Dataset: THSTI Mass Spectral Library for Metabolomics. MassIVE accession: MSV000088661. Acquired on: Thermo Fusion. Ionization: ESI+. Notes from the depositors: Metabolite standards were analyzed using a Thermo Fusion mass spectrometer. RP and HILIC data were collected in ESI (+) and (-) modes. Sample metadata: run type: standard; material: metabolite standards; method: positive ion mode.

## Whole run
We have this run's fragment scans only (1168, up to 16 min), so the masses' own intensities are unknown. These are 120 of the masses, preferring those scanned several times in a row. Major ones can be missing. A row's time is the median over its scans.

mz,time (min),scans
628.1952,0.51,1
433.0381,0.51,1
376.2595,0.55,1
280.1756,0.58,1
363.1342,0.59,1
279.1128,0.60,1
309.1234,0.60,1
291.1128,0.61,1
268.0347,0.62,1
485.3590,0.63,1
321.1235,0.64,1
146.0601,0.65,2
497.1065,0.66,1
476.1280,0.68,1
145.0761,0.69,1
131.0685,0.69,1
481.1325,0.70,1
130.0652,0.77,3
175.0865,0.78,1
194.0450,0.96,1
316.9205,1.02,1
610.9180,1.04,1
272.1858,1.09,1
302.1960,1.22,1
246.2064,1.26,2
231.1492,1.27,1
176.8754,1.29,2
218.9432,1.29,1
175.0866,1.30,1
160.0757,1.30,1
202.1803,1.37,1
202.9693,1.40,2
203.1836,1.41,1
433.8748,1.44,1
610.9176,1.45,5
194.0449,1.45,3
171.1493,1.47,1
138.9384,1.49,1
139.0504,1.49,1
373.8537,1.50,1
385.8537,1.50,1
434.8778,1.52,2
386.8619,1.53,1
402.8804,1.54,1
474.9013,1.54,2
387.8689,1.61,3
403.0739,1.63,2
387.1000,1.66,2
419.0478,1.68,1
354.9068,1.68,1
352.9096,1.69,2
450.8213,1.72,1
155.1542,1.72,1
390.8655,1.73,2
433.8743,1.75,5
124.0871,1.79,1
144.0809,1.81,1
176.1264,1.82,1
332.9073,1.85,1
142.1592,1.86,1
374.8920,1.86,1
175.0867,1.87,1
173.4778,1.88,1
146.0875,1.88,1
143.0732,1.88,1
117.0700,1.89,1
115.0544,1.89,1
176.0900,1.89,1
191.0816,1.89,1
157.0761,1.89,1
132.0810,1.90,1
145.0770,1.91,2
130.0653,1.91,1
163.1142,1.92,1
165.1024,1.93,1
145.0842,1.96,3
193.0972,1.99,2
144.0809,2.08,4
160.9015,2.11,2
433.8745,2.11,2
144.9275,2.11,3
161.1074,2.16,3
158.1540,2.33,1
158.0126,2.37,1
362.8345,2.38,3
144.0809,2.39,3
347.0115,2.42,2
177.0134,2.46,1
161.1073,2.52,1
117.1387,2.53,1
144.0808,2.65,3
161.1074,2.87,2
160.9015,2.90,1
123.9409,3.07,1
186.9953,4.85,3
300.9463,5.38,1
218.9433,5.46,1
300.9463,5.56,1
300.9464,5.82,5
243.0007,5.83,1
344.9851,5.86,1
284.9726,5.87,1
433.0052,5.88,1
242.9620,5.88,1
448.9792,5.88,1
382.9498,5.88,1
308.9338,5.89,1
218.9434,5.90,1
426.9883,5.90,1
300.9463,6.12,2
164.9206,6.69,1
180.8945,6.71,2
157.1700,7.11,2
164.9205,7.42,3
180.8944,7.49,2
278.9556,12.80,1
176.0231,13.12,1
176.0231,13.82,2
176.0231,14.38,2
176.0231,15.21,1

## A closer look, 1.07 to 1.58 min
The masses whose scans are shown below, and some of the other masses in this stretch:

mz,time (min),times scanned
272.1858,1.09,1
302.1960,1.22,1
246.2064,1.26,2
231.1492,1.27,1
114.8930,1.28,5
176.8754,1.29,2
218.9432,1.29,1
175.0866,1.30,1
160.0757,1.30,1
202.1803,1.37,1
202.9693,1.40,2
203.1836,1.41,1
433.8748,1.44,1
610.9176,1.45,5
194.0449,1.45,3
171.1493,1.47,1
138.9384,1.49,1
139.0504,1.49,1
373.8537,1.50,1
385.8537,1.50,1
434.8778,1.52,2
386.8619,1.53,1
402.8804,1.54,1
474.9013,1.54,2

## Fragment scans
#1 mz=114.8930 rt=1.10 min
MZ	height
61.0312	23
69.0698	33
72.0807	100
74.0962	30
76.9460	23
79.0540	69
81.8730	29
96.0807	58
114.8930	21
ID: Unknown.

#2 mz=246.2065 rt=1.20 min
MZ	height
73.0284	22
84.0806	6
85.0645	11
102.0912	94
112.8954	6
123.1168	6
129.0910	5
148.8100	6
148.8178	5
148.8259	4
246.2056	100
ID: Tentatively CC1(C)CC(OCCO)CC(C)(C)N1CCO (C13H27NO3, [M+H]+).
Possible structures for C13H27NO3 [M+H]+ (probability): CC1(C)CC(OCCO)CC(C)(C)N1CCO (0.70); 1,3-bis(2-hydroxyethyl)-2,2,6,6-tetramethylpiperidin-4-ol, CC1(C)CC(O)C(CCO)C(C)(C)N1CCO (0.03); something else (0.27)

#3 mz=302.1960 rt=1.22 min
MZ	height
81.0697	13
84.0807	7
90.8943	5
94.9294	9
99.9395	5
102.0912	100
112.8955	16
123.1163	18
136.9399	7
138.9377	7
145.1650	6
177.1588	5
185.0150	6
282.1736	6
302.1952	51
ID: Best ion formula, uncertain: C15H28NO5+. This scan alone may not settle the call.
Possible structures for C15H27NO5 [M+H]+ (probability): CC1(C)CC(OC(=O)CCC(=O)O)CC(C)(C)N1CCO (0.13); CCON1C(C)(C)CC(OC(=O)CCC(=O)O)CC1(C)C (0.05); something else (0.82)

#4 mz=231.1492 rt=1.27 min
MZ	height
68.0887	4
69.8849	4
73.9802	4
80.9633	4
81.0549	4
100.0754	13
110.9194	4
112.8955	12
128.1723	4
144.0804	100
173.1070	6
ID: C14H19N2O+; most likely C14H18N2O as [M+H]+. No structure assigned. Class: Indoles and derivatives.
Possible structures for C14H18N2O [M+H]+ (probability): 3-[2-(1H-indol-3-yl)ethylamino]butan-2-one, CC(=O)C(C)NCCc1c[nH]c2ccccc12 (0.11); 4-[2-(1H-indol-3-yl)ethylamino]butan-2-one, CC(=O)CCNCCc1c[nH]c2ccccc12 (0.06); something else (0.83)

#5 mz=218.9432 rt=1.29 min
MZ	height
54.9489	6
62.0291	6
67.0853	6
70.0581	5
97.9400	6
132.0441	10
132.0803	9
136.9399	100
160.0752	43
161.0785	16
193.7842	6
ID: Likely salt cluster ion: C4H6O4NaK2+.

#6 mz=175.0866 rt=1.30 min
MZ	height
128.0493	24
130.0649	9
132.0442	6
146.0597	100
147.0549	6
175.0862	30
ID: C10H11N2O+; most likely C10H10N2O as [M+H]+. No structure assigned.
Possible structures for C10H10N2O [M+H]+ (probability): spiro[1H-indole-3,3'-azetidine]-2-one, O=C1Nc2ccccc2C12CNC2 (0.13); O=C1Nc2ccccc2C12CCN2 (in silico) (0.13); something else (0.74)

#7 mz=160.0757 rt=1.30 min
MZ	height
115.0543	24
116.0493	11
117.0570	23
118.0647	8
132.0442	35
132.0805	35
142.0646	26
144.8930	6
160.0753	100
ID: The ion is C10H10NO+.

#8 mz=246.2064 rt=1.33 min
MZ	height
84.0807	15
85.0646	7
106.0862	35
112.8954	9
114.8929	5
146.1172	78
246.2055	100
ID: C13H28NO3+; most likely C13H27NO3 as [M+H]+. No structure assigned.
Possible structures for C13H27NO3 [M+H]+ (probability): CC1(C)CC(O)CC(C)(C)N1CCOCCO (in silico) (0.17); CC(C)(O)CON1C(C)(C)CC(O)CC1(C)C (0.09); something else (0.74)

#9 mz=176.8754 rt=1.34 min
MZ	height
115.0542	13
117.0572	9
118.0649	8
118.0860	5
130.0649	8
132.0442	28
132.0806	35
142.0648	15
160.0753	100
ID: No confident match or formula.

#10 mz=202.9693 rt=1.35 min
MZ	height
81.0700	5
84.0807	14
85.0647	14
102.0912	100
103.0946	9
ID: No confident match or formula.

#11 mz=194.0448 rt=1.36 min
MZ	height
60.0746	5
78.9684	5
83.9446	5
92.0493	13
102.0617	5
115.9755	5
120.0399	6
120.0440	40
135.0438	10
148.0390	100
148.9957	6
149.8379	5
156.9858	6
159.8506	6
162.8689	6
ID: Neutral losses: CH2O2 to 148.0390, C2H2O3 to 120.0440. C9H8NO4+; most likely C9H7NO4 as [M+H]+. No structure assigned.
Possible structures for C9H7NO4 [M+H]+ (probability): Dopachrome, O=C1C=C2CC(C(=O)O)NC2=CC1=O (0.38); 6-hydroxy-5-oxo-1,7a-dihydroindole-2-carboxylic acid, O=C(O)C1=CC2=CC(=O)C(O)=CC2N1 (0.16); 5,6-Dihydroxy-1H-indole-2-carboxylic acid, O=C(O)c1cc2cc(O)c(O)cc2[nH]1 (0.11); something else (0.35)

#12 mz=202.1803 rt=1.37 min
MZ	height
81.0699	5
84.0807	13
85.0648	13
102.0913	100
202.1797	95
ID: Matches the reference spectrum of 4-Hydroxy-1-(2-hydroxyethyl)-2,2,6,6-tetramethylpiperidine. Formula C11H23NO2, ion [M+H]+, structure CC1(C)CC(O)CC(C)(C)N1CCO. No standard was run, so an isomer is possible.

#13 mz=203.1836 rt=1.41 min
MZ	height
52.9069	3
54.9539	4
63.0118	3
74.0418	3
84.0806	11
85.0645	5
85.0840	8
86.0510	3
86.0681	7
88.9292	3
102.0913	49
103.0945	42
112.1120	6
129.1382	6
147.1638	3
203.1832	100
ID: [M+H]+ of C11H23NO2, probably 4-Hydroxy-1-(2-hydroxyethyl)-2,2,6,6-tetramethylpiperidine, CC1(C)CC(O)CC(C)(C)N1CCO. Class: Piperidines. What was isolated is the M+1 isotope of that ion.

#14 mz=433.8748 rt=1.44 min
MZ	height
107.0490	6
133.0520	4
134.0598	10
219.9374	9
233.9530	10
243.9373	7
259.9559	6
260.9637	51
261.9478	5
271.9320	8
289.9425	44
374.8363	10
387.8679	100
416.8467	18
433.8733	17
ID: Likely inorganic or metal-containing ion.

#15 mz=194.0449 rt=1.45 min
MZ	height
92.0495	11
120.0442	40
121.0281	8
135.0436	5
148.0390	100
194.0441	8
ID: C9H8NO4+; most likely C9H7NO4 as [M+H]+. No structure assigned.
Possible structures for C9H7NO4 [M+H]+ (probability): 5,6-Dihydroxy-1H-indole-2-carboxylic acid, O=C(O)c1cc2cc(O)c(O)cc2[nH]1 (0.38); something else (0.62)

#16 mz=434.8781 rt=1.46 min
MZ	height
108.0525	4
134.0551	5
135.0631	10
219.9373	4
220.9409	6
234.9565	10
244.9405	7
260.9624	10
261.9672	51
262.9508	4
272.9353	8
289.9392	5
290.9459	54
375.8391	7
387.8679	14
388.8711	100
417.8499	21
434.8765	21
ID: Likely inorganic or metal-containing ion.

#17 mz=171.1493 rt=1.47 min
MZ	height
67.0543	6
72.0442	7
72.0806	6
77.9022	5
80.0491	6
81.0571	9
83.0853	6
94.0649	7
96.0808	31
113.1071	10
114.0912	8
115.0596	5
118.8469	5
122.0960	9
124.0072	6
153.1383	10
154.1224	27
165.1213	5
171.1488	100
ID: C9H19N2O+; most likely C9H18N2O as [M+H]+. No structure assigned.

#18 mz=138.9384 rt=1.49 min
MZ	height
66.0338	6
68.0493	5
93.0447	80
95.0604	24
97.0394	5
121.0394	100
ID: No annotation.

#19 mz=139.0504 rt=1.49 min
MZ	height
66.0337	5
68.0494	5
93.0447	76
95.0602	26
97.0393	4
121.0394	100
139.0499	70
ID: Putatively Urocanic acid (C6H6N2O2, [M+H]+): C(=Cc1c[nH]cn1)C(=O)O Stereochemistry is not determined. Class: Organoheterocyclic compounds / Azoles.

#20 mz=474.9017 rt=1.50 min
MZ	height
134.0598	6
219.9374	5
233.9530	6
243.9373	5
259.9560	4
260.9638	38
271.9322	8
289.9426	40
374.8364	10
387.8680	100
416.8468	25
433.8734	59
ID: Likely inorganic or metal-containing ion.

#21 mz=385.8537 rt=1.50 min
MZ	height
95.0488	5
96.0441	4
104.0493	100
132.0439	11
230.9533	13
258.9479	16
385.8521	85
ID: Low-mass fragments fit 104.0493 C7H6N+, 95.0488 C6H7O+.

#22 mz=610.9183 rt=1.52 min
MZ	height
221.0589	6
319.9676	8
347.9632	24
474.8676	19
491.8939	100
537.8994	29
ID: Likely inorganic or metal-containing ion.

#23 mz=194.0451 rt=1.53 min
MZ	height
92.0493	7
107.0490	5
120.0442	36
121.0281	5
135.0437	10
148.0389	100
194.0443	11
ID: C9H8NO4+; most likely C9H7NO4 as [M+H]+. No structure assigned.
Possible structures for C9H7NO4 [M+H]+ (probability): 5,6-Dihydroxy-1H-indole-2-carboxylic acid, O=C(O)c1cc2cc(O)c(O)cc2[nH]1 (0.38); something else (0.62)

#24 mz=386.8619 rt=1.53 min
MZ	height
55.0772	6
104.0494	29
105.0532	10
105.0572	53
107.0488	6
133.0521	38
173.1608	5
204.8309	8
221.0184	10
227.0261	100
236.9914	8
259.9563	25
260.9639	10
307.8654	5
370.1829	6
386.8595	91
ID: Low-mass fragments fit 107.0488 C7H7O+, 104.0494 C7H6N+.

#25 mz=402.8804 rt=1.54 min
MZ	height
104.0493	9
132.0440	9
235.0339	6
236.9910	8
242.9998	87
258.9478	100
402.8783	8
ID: Low-mass fragments fit 132.0440 C8H6NO+, 104.0493 C7H6N+.

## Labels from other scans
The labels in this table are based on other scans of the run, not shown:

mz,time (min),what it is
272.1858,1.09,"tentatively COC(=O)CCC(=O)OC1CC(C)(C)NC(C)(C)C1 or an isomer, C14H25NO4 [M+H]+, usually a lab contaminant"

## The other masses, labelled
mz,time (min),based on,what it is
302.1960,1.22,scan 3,tentatively C15H28NO5+
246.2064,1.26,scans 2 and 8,"tentatively CC1(C)CC(OCCO)CC(C)(C)N1CCO, C13H27NO3 [M+H]+, usually a lab contaminant"
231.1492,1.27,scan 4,probably C14H18N2O [M+H]+
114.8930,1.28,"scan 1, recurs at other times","unknown (perhaps background, or a peak's tail)"
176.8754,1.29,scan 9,unknown
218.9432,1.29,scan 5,probably a salt cluster ion
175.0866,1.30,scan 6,probably C10H10N2O [M+H]+
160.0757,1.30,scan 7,C10H10NO+
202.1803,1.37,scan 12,"putatively 4-Hydroxy-1-(2-hydroxyethyl)-2,2,6,6-tetramethylpiperidine, C11H23NO2 [M+H]+, usually a lab contaminant"
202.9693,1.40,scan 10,unknown
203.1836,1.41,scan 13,perhaps an isotope peak of C11H24NO2+
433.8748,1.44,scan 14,probably an inorganic or metal-containing ion
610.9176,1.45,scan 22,probably an inorganic or metal-containing ion
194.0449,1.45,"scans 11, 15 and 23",probably C9H7NO4 [M+H]+
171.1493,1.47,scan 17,probably C9H18N2O [M+H]+
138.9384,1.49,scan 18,unknown
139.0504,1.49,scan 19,"putatively Urocanic acid, C6H6N2O2 [M+H]+"
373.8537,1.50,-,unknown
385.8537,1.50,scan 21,unknown
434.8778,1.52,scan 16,probably an inorganic or metal-containing ion
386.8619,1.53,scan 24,unknown
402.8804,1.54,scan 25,unknown
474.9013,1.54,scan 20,probably an inorganic or metal-containing ion